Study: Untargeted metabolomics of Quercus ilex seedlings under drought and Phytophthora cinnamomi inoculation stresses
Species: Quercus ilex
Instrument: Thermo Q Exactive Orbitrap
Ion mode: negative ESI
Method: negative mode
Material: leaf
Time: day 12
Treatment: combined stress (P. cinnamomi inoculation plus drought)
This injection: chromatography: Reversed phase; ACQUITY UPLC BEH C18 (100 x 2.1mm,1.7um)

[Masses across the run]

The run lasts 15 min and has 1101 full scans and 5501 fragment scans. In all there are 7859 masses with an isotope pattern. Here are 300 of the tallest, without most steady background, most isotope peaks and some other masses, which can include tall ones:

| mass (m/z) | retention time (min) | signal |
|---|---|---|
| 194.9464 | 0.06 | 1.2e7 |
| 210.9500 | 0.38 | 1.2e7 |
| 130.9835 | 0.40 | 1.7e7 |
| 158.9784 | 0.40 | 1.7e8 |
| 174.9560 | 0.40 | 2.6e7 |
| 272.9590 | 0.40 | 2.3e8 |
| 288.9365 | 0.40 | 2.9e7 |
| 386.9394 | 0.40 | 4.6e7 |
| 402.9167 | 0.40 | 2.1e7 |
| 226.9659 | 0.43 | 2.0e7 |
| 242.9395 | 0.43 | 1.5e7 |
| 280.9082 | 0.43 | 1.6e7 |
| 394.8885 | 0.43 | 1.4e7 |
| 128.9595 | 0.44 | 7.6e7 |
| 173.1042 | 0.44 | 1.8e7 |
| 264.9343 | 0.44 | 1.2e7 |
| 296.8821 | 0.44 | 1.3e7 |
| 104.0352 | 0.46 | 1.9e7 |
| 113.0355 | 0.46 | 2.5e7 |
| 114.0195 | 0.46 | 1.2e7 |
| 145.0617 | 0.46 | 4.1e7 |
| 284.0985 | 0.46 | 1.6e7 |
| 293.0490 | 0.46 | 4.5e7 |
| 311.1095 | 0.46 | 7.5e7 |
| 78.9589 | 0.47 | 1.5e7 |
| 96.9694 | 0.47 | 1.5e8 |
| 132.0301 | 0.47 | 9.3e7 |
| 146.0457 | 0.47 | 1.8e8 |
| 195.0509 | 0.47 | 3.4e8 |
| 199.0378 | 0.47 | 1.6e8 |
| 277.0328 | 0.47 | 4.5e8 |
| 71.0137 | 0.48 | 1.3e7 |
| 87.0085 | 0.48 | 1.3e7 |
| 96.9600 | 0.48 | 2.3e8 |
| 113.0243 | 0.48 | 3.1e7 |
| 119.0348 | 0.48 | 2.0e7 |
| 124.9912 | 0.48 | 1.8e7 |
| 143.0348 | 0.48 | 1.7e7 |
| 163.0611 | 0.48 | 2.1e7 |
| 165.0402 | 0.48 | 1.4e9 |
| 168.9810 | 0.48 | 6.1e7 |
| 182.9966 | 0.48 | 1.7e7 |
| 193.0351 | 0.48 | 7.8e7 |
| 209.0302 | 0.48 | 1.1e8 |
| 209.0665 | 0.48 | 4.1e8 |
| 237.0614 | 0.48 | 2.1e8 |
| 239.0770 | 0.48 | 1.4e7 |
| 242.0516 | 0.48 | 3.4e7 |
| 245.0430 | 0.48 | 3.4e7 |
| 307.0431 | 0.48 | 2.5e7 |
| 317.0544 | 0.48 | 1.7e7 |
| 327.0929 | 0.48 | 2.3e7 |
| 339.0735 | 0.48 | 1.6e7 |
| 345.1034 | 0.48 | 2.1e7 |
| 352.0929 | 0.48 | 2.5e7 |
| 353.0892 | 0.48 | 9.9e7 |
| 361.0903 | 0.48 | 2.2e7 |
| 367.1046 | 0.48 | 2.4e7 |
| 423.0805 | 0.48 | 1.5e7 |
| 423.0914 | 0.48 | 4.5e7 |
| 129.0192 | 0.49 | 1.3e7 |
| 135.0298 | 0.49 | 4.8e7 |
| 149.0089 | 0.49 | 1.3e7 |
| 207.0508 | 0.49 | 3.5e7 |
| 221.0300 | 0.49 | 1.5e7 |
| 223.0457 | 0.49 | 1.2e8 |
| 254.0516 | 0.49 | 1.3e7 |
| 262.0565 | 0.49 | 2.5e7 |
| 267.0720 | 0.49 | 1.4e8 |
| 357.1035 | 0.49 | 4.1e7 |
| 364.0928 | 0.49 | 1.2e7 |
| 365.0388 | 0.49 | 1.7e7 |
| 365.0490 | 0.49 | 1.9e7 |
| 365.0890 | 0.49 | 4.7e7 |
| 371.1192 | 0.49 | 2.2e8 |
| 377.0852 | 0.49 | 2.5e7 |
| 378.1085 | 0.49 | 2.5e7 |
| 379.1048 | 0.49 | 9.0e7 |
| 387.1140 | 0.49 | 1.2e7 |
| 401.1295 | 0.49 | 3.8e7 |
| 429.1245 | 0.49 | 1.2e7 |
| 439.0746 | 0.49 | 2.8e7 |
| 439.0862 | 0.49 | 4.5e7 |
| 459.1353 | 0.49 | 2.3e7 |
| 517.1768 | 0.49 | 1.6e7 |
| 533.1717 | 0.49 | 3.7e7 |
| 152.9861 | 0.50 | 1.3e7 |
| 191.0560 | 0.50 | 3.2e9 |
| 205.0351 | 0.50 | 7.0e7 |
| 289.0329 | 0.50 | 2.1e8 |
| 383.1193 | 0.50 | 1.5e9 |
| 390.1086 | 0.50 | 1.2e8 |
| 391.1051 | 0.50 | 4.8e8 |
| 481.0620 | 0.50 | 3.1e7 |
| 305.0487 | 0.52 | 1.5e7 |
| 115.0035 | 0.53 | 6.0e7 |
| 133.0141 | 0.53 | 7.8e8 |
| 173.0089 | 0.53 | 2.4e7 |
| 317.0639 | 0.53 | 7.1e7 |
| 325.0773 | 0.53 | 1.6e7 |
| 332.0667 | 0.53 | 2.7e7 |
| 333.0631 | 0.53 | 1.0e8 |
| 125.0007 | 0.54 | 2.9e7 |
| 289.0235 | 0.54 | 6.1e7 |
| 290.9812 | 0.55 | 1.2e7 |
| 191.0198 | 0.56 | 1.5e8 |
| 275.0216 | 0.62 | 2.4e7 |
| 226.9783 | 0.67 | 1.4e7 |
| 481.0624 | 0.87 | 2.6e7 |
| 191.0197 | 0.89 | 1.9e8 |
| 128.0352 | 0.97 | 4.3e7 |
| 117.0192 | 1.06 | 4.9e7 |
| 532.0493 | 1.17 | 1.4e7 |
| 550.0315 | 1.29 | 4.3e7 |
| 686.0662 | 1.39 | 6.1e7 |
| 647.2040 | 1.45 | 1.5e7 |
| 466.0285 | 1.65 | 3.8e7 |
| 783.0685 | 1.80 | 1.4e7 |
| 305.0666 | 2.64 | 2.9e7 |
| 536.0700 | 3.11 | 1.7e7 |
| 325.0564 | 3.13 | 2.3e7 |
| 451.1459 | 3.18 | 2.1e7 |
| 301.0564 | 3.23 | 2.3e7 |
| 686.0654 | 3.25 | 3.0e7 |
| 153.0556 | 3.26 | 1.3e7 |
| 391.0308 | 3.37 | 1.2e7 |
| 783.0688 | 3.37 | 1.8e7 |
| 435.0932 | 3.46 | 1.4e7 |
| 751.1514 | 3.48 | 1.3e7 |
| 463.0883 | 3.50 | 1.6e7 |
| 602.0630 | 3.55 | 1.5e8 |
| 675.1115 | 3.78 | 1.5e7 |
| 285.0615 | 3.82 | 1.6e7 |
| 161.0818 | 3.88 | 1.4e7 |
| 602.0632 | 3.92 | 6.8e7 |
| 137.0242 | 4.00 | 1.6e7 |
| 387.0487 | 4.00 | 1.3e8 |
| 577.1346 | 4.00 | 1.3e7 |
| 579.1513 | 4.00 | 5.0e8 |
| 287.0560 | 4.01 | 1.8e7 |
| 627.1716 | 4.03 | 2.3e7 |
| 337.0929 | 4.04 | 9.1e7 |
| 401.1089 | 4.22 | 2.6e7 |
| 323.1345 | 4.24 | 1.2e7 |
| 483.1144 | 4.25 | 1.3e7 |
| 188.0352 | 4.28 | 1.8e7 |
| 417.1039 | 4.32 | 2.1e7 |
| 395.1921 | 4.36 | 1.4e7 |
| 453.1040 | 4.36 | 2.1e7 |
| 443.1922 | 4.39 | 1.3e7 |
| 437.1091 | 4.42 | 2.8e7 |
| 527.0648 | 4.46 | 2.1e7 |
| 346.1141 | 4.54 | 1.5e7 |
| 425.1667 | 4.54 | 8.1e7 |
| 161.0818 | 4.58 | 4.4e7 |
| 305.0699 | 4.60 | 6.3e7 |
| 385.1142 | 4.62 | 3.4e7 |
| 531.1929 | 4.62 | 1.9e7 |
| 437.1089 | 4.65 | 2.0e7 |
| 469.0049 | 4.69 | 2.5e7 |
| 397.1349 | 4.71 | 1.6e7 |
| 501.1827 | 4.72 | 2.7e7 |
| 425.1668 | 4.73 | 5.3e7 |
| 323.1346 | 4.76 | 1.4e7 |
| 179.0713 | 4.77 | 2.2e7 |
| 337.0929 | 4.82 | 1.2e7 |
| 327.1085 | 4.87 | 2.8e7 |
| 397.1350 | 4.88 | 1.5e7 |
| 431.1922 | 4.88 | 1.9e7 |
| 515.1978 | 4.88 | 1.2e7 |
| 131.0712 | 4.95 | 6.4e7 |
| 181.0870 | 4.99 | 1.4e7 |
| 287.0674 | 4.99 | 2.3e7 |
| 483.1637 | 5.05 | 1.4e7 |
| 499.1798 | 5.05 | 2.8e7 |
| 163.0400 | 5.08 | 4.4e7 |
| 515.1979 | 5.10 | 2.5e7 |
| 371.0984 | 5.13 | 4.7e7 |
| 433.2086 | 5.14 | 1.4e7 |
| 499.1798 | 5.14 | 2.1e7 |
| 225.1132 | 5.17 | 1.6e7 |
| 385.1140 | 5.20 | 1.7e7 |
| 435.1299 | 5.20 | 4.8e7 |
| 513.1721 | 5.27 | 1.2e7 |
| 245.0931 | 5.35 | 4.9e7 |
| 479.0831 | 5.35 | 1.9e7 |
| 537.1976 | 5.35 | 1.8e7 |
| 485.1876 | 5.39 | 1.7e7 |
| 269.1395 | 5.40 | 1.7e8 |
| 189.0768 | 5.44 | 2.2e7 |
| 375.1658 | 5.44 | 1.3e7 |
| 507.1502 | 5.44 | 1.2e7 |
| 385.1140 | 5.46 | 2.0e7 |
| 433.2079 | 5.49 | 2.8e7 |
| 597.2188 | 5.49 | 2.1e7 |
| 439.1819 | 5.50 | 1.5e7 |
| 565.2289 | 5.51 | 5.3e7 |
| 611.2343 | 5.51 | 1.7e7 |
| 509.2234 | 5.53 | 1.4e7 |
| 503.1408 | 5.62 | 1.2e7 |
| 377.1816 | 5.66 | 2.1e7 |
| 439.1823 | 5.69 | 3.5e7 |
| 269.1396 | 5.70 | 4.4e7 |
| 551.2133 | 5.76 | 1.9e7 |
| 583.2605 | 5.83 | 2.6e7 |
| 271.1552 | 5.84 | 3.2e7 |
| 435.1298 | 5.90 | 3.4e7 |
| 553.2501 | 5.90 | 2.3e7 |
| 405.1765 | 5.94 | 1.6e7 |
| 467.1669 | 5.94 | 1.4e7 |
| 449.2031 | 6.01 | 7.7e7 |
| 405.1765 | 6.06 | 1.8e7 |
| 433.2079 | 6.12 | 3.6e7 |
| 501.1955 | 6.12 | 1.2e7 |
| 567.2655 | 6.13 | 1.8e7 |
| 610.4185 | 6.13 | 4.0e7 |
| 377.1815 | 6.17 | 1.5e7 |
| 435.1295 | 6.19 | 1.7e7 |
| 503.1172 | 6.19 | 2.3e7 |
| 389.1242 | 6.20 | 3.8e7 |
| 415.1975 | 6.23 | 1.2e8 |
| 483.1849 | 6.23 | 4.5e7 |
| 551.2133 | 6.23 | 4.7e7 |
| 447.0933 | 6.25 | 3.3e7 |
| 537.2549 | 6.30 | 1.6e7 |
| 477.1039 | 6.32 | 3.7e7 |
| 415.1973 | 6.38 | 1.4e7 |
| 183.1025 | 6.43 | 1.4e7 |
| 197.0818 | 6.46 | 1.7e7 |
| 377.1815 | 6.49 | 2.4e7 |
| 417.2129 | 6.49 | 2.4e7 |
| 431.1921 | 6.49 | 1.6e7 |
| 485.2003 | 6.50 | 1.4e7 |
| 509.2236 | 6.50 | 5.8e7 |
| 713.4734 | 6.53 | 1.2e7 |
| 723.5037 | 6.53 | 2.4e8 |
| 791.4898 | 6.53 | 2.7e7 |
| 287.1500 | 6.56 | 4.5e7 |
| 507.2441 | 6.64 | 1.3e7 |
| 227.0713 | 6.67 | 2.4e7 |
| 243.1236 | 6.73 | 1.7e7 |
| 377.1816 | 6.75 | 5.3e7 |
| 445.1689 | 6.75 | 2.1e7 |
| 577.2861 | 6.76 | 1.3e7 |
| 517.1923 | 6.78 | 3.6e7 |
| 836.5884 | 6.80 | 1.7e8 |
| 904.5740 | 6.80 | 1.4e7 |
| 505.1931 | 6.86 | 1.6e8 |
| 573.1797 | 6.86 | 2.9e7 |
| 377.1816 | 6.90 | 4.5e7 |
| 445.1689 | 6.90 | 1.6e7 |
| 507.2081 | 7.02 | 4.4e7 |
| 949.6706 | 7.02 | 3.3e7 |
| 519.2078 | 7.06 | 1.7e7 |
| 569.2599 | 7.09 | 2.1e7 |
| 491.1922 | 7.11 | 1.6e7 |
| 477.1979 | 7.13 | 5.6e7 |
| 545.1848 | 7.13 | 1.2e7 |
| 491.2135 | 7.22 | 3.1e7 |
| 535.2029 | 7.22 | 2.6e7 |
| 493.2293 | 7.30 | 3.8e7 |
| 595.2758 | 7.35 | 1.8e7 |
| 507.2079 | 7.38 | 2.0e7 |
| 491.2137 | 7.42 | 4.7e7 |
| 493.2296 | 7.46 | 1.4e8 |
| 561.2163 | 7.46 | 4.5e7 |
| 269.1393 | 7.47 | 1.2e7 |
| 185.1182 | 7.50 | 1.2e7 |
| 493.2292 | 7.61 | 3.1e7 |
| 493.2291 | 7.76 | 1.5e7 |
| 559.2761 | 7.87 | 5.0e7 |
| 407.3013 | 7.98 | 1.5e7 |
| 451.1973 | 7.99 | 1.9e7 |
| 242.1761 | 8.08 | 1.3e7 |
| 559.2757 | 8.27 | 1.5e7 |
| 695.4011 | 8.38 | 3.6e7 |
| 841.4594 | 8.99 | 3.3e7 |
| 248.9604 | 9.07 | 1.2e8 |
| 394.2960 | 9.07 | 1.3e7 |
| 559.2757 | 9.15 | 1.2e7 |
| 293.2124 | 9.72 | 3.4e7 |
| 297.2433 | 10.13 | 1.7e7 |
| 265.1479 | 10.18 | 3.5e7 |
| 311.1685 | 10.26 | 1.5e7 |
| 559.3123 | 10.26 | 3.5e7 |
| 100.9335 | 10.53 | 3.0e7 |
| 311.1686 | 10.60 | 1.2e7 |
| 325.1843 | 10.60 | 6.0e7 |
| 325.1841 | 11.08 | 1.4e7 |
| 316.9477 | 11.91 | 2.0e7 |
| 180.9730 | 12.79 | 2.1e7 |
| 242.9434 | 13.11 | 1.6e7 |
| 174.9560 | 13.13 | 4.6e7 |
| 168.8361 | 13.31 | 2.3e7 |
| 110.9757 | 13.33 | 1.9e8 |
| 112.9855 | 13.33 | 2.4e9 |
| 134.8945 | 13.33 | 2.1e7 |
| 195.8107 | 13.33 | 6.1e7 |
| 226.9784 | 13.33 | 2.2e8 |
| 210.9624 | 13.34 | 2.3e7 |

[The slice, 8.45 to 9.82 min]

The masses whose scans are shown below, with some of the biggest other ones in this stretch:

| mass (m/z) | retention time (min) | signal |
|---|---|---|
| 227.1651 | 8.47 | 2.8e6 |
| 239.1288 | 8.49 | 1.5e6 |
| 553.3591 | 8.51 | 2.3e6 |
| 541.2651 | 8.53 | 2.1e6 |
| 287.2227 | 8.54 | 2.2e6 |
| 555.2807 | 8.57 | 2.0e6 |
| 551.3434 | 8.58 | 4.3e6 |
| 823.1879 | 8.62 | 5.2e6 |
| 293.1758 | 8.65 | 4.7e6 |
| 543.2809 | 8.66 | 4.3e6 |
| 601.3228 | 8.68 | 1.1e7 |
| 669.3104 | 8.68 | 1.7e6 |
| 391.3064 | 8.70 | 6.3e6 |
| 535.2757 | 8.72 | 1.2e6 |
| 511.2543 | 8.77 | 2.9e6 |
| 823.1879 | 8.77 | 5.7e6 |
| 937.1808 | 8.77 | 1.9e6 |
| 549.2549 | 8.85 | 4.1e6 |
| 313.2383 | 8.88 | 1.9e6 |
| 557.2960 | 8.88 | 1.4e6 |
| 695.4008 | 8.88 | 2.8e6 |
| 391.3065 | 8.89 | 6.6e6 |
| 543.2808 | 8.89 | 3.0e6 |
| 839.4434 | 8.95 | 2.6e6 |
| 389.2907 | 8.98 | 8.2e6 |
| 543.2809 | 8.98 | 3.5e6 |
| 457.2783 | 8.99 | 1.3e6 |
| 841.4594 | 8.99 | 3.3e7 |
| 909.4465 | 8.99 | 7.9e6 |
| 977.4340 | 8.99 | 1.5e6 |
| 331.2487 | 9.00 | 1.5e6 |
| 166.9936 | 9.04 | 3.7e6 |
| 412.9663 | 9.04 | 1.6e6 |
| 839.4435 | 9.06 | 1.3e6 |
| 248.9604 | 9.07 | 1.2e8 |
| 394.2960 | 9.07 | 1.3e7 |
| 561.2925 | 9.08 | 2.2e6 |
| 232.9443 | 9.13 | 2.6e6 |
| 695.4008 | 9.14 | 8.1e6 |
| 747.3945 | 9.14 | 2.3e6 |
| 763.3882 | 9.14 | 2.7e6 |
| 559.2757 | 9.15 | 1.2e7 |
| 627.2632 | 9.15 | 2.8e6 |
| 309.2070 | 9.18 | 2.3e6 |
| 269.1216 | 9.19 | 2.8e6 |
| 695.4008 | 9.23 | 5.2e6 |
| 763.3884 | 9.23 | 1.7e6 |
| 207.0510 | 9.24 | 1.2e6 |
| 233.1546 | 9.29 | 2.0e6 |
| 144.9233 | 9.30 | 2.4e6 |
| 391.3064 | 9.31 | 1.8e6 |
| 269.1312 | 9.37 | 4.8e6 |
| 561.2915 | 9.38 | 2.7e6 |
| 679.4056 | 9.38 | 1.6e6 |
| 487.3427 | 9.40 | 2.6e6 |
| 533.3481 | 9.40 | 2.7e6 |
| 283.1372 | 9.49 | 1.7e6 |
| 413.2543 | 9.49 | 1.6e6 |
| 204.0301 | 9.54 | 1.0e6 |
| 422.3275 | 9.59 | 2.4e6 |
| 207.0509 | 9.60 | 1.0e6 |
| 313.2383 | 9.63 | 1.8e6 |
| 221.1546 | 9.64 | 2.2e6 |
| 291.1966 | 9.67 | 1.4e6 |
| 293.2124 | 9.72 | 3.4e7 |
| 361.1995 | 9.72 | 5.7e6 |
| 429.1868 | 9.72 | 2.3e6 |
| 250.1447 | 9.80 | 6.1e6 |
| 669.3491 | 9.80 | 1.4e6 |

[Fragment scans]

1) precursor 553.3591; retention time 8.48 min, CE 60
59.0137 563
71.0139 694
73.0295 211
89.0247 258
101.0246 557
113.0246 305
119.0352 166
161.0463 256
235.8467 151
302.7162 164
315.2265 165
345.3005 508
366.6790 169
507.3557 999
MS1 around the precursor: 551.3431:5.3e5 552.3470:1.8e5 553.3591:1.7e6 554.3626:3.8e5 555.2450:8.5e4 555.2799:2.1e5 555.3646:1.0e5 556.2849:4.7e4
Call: Ion formula C27H53O11-; adduct and structure open.
Peak assignments:
  59.0137 C2H3O2-
  71.0139 C3H3O2-
  73.0295 C3H5O2-
  89.0247 C3H5O3-
  101.0246 C4H5O3-
  113.0246 C5H5O3-
  119.0352 C4H7O4-
  161.0463 C6H9O5-
  345.3005 C20H41O4-
  507.3557 C26H51O9- (CH2O2 lost)

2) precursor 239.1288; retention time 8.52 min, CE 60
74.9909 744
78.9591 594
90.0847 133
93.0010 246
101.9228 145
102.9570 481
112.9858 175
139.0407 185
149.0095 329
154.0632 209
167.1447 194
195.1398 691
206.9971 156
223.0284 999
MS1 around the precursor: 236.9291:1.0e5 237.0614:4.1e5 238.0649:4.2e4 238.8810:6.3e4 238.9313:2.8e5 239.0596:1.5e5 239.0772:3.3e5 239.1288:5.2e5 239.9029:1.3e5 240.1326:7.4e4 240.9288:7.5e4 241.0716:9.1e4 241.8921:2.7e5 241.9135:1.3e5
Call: Tentative composition C13H19O4-. Some main peaks are unassigned, so the spectrum may be mixed. The spectrum may be mixed.

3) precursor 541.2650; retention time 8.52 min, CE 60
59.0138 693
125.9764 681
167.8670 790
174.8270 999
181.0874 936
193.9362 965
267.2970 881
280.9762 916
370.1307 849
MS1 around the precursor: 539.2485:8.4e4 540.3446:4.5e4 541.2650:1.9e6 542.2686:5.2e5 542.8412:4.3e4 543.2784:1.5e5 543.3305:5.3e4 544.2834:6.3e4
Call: Tentative composition C27H41O11-. This ion alone may not settle the call. Some main peaks are unassigned, so the spectrum may be mixed.

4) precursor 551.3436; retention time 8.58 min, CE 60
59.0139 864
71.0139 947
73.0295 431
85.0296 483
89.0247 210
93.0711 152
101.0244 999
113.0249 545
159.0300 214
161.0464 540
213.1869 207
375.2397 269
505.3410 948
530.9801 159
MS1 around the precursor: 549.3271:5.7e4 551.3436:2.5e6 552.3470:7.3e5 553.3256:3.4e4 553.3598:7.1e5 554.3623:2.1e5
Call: Ion formula C27H51O11-; adduct and structure open.
Peak assignments:
  59.0139 C2H3O2-
  71.0139 C3H3O2-
  73.0295 C3H5O2-
  85.0296 C4H5O2-
  89.0247 C3H5O3-
  93.0711 C7H9-
  101.0244 C4H5O3-
  113.0249 C5H5O3-
  159.0300 C6H7O5-
  161.0464 C6H9O5-
  213.1869 C13H25O2-
  375.2397 C19H35O7- (C8H16O4 lost)

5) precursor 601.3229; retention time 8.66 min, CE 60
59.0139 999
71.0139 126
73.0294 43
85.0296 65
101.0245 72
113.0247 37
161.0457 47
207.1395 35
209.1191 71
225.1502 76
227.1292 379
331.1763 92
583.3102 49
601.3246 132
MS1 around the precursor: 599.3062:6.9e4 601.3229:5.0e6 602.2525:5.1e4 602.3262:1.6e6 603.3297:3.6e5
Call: Ion formula C30H49O12-; adduct and structure open.
Peak assignments:
  59.0139 C2H3O2-
  71.0139 C3H3O2-
  73.0294 C3H5O2-
  85.0296 C4H5O2-
  101.0245 C4H5O3-
  161.0457 C6H9O5-
  209.1191 C12H17O3-
  225.1502 C13H21O3-
  227.1292 C12H19O4-
  331.1763 C16H27O7-
  601.3246 precursor

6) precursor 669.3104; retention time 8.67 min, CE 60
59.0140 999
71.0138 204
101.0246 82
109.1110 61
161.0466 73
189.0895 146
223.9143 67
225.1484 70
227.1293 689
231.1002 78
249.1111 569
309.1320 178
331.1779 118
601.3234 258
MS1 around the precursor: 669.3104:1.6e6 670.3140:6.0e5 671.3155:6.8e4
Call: Tentative composition C31H50NaO14-. This ion alone may not settle the call.
Peak assignments:
  59.0140 C2H3O2-
  71.0138 C3H3O2-
  101.0246 C4H5O3-
  161.0466 C6H9O5-
  189.0895 C10H14NaO2-
  225.1484 C11H22NaO3-
  227.1293 C12H19O4-
  231.1002 C12H16NaO3-
  249.1111 C12H18NaO4-
  309.1320 C14H22NaO6-
  601.3234 C30H49O12- (CHNaO2 lost)

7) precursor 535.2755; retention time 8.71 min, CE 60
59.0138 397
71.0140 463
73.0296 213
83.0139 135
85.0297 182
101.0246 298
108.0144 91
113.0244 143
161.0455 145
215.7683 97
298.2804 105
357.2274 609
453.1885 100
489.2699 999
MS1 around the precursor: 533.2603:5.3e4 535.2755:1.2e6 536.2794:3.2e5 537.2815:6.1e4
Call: Ion formula C25H43O12-; adduct and structure open.
Peak assignments:
  59.0138 C2H3O2-
  71.0140 C3H3O2-
  73.0296 C3H5O2-
  83.0139 C4H3O2-
  85.0297 C4H5O2-
  101.0246 C4H5O3-
  113.0244 C5H5O3-
  161.0455 C6H9O5-
  489.2699 C24H41O10- (CH2O2 lost)

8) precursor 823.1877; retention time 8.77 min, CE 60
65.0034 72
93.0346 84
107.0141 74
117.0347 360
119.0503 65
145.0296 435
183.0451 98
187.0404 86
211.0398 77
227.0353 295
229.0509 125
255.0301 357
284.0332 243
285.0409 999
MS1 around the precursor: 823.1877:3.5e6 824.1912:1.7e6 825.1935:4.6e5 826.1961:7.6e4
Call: Tentatively CC(=O)OC1C(COC(=O)C=Cc2ccc(O)cc2)OC(Oc2c(-c3ccc(O)cc3)oc3cc(O)cc(O)c3c2=O)C(OC(=O)C=Cc2ccc(O)cc2)C1OC(C)=O or a related isomer (C43H36O17, [M-H]-). Likely class: Flavonoids.
Peak assignments:
  65.0034 C4HO-
  93.0346 C6H5O-
  117.0347 C8H5O-
  119.0503 C8H7O-
  145.0296 C9H5O2-
  183.0451 C12H7O2-
  187.0404 C11H7O3-
  211.0398 C13H7O3-
  227.0353 C13H7O4-
  229.0509 C13H9O4-
  284.0332 C15H8O6-•
  285.0409 C15H9O6-
Ranked candidates for C43H36O17 [M-H]-:
  CC(=O)OC1C(COC(=O)C=Cc2ccc(O)cc2)OC(Oc2c(-c3ccc(O)cc3)oc3cc(O)cc(O)c3c2=O)C(OC(=O)C=Cc2ccc(O)cc2)C1OC(C)=O: 22%
  CC(=O)OCC1OC(Oc2c(-c3ccc(O)cc3)oc3cc(O)cc(O)c3c2=O)C(OC(=O)C=Cc2ccc(O)cc2)C(OC(C)=O)C1OC(=O)C=Cc1ccc(O)cc1: 11%
  CC(=O)OC1C(Oc2c(-c3ccc(O)cc3)oc3cc(O)cc(O)c3c2=O)OC(COC(=O)C=Cc2ccc(O)cc2)C(OC(=O)C=Cc2ccc(O)cc2)C1OC(C)=O: 9%
  other: 58%

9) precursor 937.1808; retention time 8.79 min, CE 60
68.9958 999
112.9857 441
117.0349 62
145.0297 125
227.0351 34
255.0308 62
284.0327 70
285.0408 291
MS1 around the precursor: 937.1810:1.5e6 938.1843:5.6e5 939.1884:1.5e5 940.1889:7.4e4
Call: Elutes with scan 8, and the two masses fit one molecule, C43H36O17, as [M-H]- there and [M+CF3COO]- here. That would make the ion C45H36F3O19-.
Peak assignments:
  68.9958 CF3-
  112.9857 C2F3O2-
  145.0297 C9H5O2-
  285.0408 C15H9O6-

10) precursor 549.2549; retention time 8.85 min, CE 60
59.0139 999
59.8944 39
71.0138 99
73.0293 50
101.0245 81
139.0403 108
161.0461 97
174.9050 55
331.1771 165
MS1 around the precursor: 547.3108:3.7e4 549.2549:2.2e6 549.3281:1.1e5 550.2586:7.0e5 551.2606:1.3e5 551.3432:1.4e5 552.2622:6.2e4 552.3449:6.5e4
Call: Ion formula C25H41O13-; adduct and structure open.
Peak assignments:
  59.0139 C2H3O2-
  71.0138 C3H3O2-
  73.0293 C3H5O2-
  101.0245 C4H5O3-
  139.0403 C7H7O3-
  161.0461 C6H9O5-
  331.1771 C16H27O7-

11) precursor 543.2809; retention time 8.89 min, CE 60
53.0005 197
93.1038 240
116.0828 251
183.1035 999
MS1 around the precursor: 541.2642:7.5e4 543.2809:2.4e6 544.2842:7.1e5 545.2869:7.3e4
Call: Ion formula C27H43O11-; adduct and structure open.
Peak assignments:
  183.1035 C10H15O3-

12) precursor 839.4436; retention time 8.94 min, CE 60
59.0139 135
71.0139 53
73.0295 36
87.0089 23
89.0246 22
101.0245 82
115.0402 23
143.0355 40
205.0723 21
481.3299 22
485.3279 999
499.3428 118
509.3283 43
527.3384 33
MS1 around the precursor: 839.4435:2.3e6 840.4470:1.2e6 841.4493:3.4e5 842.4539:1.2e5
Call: C43H67O16-; most likely C42H66O14 as [M+HCOO]-. No structure assigned. Likely class: Prenol lipids.
Peak assignments:
  59.0139 C2H3O2-
  71.0139 C3H3O2-
  101.0245 C4H5O3-
  143.0355 C6H7O4-
  485.3279 C30H45O5-
  499.3428 C31H47O5-
  509.3283 C32H45O5-
Ranked candidates for C42H66O14 [M+HCOO]-:
  CC1OC(OC2C(OC(=O)C34CCC(C)(C)C(O)C3C3=CCC5C6(C)CC(O)C(=O)C(C)(C)C6CCC5(C)C3(C)CC4)OC(CO)C(O)C2O)C(O)C(O)C1O (in silico): 13%
  CC1OC(OC2C(CO)OC(OC(=O)C34CCC(C)(C)C(O)C3C3=CCC5C6(C)CC(O)C(=O)C(C)(C)C6CCC5(C)C3(C)CC4)C(O)C2O)C(O)C(O)C1O: 12%
  other: 75%

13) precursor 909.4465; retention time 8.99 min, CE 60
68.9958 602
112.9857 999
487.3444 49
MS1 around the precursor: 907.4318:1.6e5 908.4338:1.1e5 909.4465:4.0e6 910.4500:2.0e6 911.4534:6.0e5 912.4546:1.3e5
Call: Tentative composition C44H70NaO18-. This ion alone may not settle the call.
Peak assignments:
  68.9958 CH2NaO2-
  112.9857 C2H2NaO4-
  487.3444 C30H47O5-

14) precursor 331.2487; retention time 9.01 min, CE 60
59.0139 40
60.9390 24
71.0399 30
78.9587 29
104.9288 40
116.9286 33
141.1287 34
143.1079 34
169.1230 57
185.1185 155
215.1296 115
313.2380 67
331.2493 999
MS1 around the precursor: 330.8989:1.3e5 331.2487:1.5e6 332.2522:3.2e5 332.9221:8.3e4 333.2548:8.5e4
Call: C18H35O5-; most likely C18H36O5 as [M-H]-. No structure assigned. Likely class: Fatty Acyls.
Peak assignments:
  59.0139 C2H3O2-
  141.1287 C9H17O- (C9H18O4 lost)
  143.1079 C8H15O2- (C10H20O3 lost)
  169.1230 C10H17O2- (C8H18O3 lost)
  185.1185 C10H17O3- (C8H18O2 lost)
  215.1296 C11H19O4- (C7H16O lost)
  313.2380 C18H33O4- (H2O lost)
  331.2493 precursor
Ranked candidates for C18H36O5 [M-H]-:
  10,11,12-trihydroxyoctadecanoic acid, CCCCCCC(O)C(O)C(O)CCCCCCCCC(=O)O: 21%
  9,11,12-trihydroxyoctadecanoic acid, CCCCCCC(O)C(O)CC(O)CCCCCCCC(=O)O: 7%
  O=C(O)CCCCCCCCC(O)C(O)CCCCCCCO (in silico): 6%
  other: 66%

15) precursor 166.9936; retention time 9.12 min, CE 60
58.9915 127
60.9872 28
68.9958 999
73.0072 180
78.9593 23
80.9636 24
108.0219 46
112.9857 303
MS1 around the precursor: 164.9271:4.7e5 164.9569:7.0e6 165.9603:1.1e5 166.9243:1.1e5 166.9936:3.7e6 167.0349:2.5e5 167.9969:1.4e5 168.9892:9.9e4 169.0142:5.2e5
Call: Likely Hexafluoro-2-propanol, OC(C(F)(F)F)C(F)(F)F (C3H2F6O, [M-H]-).
Peak assignments:
  68.9958 CF3- (C2HF3O lost)
Ranked candidates for C3H2F6O [M-H]-:
  Hexafluoro-2-propanol, OC(C(F)(F)F)C(F)(F)F: 72%
  other: 28%

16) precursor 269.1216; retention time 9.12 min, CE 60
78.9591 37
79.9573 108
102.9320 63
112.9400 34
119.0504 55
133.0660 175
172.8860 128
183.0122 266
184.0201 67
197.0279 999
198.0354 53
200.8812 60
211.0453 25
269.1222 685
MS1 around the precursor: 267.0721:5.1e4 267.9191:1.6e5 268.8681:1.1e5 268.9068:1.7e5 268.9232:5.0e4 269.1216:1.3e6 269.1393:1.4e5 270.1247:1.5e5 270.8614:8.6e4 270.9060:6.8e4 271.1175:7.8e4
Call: C14H21O3S-; most likely C14H22O3S as [M-H]-. No structure assigned. Likely class: Benzene and substituted derivatives.
Peak assignments:
  119.0504 C8H7O- (C6H14O2S lost)
  133.0660 C9H9O- (C5H12O2S lost)
  183.0122 C8H7O3S- (C6H14 lost)
  197.0279 C9H9O3S- (C5H12 lost)
  269.1222 precursor
Ranked candidates for C14H22O3S [M-H]-:
  4-(2,4,4-trimethylpentan-2-yl)benzenesulfonic acid, CC(C)(C)CC(C)(C)c1ccc(S(=O)(=O)O)cc1: 19%
  4-(2-methylheptan-2-yl)benzenesulfonic acid, CCCCCC(C)(C)c1ccc(S(=O)(=O)O)cc1: 13%
  other: 68%

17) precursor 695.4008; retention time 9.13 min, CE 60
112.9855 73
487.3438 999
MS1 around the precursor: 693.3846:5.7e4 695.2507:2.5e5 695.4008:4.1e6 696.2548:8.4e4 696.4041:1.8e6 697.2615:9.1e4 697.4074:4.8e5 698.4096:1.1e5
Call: Tentatively Arjunglucoside II, CC1(C)CCC2(C(=O)OC3OC(CO)C(O)C(O)C3O)CCC3(C)C(=CCC4C5(C)CC(O)C(O)C(C)(CO)C5CCC43C)C2C1 or a related isomer (C36H58O10, [M+HCOO]-). Likely class: Prenol lipids.
Peak assignments:
  487.3438 C30H47O5-

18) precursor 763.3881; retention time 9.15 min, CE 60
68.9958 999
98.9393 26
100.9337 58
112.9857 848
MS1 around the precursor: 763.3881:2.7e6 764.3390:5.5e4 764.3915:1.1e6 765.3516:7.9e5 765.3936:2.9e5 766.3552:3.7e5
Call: Elutes with scan 17, and together they fit one molecule, C36H58O10, as [M+HCOO]- there and [M+HCOO+HCOONa]- here. That would make the ion C38H60NaO14-.
Peak assignments:
  68.9958 CH2NaO2-
  112.9857 C2H2NaO4-

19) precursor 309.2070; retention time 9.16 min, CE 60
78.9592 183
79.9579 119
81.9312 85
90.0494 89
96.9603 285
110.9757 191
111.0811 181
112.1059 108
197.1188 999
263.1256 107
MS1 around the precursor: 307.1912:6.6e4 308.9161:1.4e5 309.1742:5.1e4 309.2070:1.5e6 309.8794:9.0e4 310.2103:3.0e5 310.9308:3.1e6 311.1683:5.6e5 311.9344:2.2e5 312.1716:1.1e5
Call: Ion formula C18H29O4-; adduct and structure open.
Peak assignments:
  111.0811 C7H11O- (C11H18O3 lost)
  197.1188 C11H17O3- (C7H12O lost)

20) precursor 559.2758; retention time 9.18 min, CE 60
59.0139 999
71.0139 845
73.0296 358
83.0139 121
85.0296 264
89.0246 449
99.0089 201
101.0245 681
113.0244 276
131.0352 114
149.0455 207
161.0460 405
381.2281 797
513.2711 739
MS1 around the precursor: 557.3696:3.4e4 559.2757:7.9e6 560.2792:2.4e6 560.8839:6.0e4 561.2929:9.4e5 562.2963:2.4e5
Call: Level 3: related to the [M+HCOO]- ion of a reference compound, CC1(C)C2CC=C(COC3OC(COC4OCC(O)(CO)C4O)C(O)C(O)C3O)C1C2, with +C5H8 (+68.0626 Da). That gives C26H42O10 ([M+HCOO]-).
Peak assignments:
  59.0139 C2H3O2-
  71.0139 C3H3O2-
  73.0296 C3H5O2-
  83.0139 C4H3O2-
  85.0296 C4H5O2-
  89.0246 C3H5O3-
  99.0089 C4H3O3-
  101.0245 C4H5O3-
  113.0244 C5H5O3-
  131.0352 C5H7O4-
  149.0455 C5H9O5-
  161.0460 C6H9O5-
  381.2281 C21H33O6- (C6H10O6 lost)
  513.2711 C26H41O10- (CH2O2 lost)

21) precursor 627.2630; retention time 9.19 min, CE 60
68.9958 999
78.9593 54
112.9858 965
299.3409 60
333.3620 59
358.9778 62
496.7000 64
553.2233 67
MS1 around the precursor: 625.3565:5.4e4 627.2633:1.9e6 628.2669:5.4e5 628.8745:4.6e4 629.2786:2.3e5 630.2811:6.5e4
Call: Comes out with scan 20, and together they fit one molecule, C26H42O10, as [M+HCOO]- there and [M+HCOO+HCOONa]- here. So this ion is probably C28H44NaO14-.
Peak assignments:
  68.9958 CH2NaO2-
  112.9858 C2H2NaO4-

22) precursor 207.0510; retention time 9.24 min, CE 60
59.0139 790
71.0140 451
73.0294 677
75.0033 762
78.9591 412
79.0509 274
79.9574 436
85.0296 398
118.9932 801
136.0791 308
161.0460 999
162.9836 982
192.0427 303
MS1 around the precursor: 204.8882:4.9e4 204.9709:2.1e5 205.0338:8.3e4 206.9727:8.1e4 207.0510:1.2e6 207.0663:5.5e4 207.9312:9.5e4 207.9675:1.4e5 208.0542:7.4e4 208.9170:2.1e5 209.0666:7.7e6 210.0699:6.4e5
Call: Ion formula C7H11O7-; adduct and structure open. Some main peaks are unassigned, so the spectrum may be mixed.

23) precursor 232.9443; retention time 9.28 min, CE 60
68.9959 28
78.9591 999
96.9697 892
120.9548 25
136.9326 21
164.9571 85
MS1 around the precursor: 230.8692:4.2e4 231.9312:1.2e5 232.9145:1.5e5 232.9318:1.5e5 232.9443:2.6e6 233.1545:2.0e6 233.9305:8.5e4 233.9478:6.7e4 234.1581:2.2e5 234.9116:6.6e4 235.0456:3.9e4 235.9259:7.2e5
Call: Reads as inorganic or metal-containing ion.

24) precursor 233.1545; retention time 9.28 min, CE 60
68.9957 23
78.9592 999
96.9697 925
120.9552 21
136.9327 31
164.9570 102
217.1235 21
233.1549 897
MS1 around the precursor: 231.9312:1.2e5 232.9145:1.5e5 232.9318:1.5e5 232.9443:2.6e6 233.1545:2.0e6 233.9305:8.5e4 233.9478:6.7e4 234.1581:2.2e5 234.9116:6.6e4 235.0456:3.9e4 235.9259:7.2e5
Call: Tentative composition C15H21O2-. Some main peaks are unassigned, so the spectrum may be mixed. The spectrum may be mixed.

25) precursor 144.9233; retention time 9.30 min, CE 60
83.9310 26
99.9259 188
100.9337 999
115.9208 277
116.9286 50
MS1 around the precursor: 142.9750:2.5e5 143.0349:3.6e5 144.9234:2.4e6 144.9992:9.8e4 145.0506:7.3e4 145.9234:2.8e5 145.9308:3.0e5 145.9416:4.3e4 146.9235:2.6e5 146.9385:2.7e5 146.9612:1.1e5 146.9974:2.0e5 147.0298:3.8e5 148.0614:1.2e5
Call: Reads as inorganic or metal-containing ion.

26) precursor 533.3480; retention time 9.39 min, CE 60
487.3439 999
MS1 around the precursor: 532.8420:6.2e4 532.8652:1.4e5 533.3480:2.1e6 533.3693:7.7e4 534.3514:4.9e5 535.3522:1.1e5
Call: Ion formula C31H49O7-; adduct and structure open. Likely class: Prenol lipids.
Peak assignments:
  487.3439 C30H47O5- (CH2O2 lost)

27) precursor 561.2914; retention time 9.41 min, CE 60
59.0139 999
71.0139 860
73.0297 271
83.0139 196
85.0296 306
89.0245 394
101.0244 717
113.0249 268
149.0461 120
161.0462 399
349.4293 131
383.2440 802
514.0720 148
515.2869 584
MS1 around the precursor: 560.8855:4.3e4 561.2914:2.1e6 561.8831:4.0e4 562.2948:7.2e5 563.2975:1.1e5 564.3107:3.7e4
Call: Level 3: related to the [M+HCOO]- ion of Linalyl beta-vicianoside, C=CC(C)(CCC=C(C)C)OC1OC(COC2OCC(O)C(O)C2O)C(O)C(O)C1O, with +C5H8 (+68.0626 Da). Likely C26H44O10, observed as [M+HCOO]-. The scaffold is a hypothesis.
Peak assignments:
  59.0139 C2H3O2-
  71.0139 C3H3O2-
  73.0297 C3H5O2-
  83.0139 C4H3O2-
  85.0296 C4H5O2-
  89.0245 C3H5O3-
  101.0244 C4H5O3-
  113.0249 C5H5O3-
  149.0461 C5H9O5-
  161.0462 C6H9O5-
  383.2440 C21H35O6- (C6H10O6 lost)
  515.2869 C26H43O10- (CH2O2 lost)

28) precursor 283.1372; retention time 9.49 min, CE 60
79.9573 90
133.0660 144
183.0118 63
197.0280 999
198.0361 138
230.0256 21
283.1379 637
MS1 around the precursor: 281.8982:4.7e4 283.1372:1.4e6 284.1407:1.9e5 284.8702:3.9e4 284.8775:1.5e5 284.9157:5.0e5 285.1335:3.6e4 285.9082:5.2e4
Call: C15H23O3S-; most likely C15H24O3S as [M-H]-. No structure assigned. Likely class: Benzene and substituted derivatives.
Peak assignments:
  133.0660 C9H9O- (C6H14O2S lost)
  183.0118 C8H7O3S- (C7H16 lost)
  197.0280 C9H9O3S- (C6H14 lost)
  198.0361 C9H10O3S-•
  283.1379 precursor
Ranked candidates for C15H24O3S [M-H]-:
  CCCCCCC(C)(C)c1ccc(S(=O)(=O)O)cc1 (in silico): 17%
  other: 83%

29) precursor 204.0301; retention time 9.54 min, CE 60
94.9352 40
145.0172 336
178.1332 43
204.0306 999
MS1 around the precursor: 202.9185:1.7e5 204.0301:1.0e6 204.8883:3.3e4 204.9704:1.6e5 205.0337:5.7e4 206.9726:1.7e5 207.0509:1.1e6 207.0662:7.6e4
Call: C10H6NO4-; most likely C10H7NO4 as [M-H]-. No structure assigned.

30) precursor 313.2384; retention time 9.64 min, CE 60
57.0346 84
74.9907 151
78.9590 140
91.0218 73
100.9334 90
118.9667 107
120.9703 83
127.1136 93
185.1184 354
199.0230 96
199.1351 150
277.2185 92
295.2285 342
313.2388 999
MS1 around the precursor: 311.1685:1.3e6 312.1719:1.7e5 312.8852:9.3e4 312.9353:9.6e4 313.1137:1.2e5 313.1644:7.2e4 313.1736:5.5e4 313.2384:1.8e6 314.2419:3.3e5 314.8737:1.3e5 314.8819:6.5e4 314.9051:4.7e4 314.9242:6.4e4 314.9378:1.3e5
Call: C18H33O4-; most likely C18H34O4 as [M-H]-. No structure assigned.
Peak assignments:
  57.0346 C3H5O-
  127.1136 C8H15O- (C10H18O3 lost)
  185.1184 C10H17O3- (C8H16O lost)
  277.2185 C18H29O2- (2 H2O lost)
  295.2285 C18H31O3- (H2O lost)
  313.2388 precursor
Ranked candidates for C18H34O4 [M-H]-:
  CCCCCCC1OC1C(O)CCCCCCCCC(=O)O (in silico): 9%
  other: 91%

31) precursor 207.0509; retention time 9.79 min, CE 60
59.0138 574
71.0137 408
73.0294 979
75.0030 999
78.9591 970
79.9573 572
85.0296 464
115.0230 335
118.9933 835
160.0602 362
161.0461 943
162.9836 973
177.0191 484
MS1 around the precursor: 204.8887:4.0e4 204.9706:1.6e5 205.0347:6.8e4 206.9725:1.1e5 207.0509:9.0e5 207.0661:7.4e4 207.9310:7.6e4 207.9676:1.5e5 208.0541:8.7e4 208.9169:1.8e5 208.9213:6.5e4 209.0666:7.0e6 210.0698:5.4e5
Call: Ion formula C7H11O7-; adduct and structure open. Some main peaks are unassigned, so the spectrum may be mixed.

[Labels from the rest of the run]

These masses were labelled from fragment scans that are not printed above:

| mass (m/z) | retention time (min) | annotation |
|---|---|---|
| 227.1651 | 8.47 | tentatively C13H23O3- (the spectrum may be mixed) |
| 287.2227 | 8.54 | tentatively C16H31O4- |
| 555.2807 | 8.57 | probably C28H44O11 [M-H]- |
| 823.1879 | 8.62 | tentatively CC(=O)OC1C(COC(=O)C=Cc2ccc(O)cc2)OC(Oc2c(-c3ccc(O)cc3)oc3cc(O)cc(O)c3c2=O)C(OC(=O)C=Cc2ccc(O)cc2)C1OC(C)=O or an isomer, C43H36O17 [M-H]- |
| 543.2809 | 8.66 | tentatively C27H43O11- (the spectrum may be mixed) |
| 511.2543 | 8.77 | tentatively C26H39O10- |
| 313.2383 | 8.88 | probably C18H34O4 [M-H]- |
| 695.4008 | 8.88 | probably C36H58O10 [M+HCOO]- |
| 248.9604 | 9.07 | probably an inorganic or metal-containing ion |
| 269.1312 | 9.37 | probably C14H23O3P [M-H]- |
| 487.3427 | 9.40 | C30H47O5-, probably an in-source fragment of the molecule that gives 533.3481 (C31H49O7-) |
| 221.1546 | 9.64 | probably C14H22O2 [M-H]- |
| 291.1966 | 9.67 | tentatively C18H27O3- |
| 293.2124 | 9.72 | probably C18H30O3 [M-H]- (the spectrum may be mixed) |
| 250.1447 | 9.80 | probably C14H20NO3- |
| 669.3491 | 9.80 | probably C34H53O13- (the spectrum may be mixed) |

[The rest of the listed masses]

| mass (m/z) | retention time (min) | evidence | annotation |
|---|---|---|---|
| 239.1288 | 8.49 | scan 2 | tentatively C13H19O4- (the spectrum may be mixed) |
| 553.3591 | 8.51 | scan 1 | C27H53O11- |
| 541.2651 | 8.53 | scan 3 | tentatively C27H41O11- (the spectrum may be mixed) |
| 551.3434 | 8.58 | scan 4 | C27H51O11- |
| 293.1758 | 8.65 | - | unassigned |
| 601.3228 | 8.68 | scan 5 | C30H49O12- |
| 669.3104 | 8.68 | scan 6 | tentatively C31H50NaO14- |
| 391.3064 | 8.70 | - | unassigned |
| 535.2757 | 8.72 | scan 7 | C25H43O12- |
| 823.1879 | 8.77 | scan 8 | tentatively CC(=O)OC1C(COC(=O)C=Cc2ccc(O)cc2)OC(Oc2c(-c3ccc(O)cc3)oc3cc(O)cc(O)c3c2=O)C(OC(=O)C=Cc2ccc(O)cc2)C1OC(C)=O or an isomer, C43H36O17 [M-H]- |
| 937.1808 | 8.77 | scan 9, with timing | probably [M+CF3COO]- of the molecule that gives 823.1879 (C43H36O17) |
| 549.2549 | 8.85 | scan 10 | C25H41O13- |
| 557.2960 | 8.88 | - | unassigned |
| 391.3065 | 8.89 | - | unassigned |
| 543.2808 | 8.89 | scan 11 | C27H43O11- |
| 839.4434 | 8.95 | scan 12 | probably C42H66O14 [M+HCOO]- |
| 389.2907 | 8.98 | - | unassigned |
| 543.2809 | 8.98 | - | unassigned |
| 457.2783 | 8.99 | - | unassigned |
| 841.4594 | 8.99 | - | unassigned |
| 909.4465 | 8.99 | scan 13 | tentatively C44H70NaO18- |
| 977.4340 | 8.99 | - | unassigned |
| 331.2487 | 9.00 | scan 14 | probably C18H36O5 [M-H]- |
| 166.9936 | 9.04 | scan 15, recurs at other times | likely Hexafluoro-2-propanol, C3H2F6O [M-H]- (perhaps background, or a peak's tail) |
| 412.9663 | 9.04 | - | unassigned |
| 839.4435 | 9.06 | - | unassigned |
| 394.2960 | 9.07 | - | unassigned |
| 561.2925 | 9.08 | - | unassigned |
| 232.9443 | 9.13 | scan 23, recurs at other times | probably an inorganic or metal-containing ion (perhaps background, or a peak's tail) |
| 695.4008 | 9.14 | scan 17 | tentatively Arjunglucoside II or an isomer, C36H58O10 [M+HCOO]- |
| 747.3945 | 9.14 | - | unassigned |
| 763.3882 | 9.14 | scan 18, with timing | probably [M+HCOO+HCOONa]- of the molecule that gives 695.4008 (tentatively Arjunglucoside II or an isomer) |
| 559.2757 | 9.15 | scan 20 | probably C26H42O10 [M+HCOO]- |
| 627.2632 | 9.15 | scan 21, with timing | probably [M+HCOO+HCOONa]- of the molecule that gives 559.2757 (C26H42O10) |
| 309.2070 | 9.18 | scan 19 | C18H29O4- |
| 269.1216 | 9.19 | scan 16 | probably C14H22O3S [M-H]- |
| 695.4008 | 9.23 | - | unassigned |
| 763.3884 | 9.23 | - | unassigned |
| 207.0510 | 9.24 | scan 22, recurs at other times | probably C7H11O7- (the spectrum may be mixed) (perhaps background, or a peak's tail) |
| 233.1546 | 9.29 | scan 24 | tentatively C15H21O2- (the spectrum may be mixed) |
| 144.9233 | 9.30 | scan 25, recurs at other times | probably an inorganic or metal-containing ion (perhaps background, or a peak's tail) |
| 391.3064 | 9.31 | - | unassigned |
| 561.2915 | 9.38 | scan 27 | probably C26H44O10 [M+HCOO]- |
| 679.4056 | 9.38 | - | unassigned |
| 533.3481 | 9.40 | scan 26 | C31H49O7- |
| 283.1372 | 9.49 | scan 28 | probably C15H24O3S [M-H]- |
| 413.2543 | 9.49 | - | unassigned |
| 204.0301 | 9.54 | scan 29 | probably C10H7NO4 [M-H]- |
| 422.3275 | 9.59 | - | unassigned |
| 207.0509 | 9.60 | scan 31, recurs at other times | probably C7H11O7- (the spectrum may be mixed) (perhaps background, or a peak's tail) |
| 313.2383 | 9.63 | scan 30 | probably C18H34O4 [M-H]- |
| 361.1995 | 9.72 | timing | probably [M-H+HCOONa]- of the molecule that gives 293.2124 (C18H30O3) |
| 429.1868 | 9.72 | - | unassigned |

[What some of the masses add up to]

- At 8.77 min, 2 masses probably come from one molecule, tentatively CC(=O)OC1C(COC(=O)C=Cc2ccc(O)cc2)OC(Oc2c(-c3ccc(O)cc3)oc3cc(O)cc(O)c3c2=O)C(OC(=O)C=Cc2ccc(O)cc2)C1OC(C)=O or an isomer (C43H36O17): 823.1879 [M-H]- and 937.1808 [M+CF3COO]-.
- At 9.14 min, 2 masses probably come from one molecule, tentatively Arjunglucoside II or an isomer (C36H58O10): 695.4008 [M+HCOO]- and 763.3882 [M+HCOO+HCOONa]-.
- At 9.15 min, 2 masses probably come from one molecule, C26H42O10: 559.2757 [M+HCOO]- and 627.2632 [M+HCOO+HCOONa]-.
- At 9.72 min, 2 masses probably come from one molecule, C18H30O3: 293.2124 [M-H]- and 361.1995 [M-H+HCOONa]-.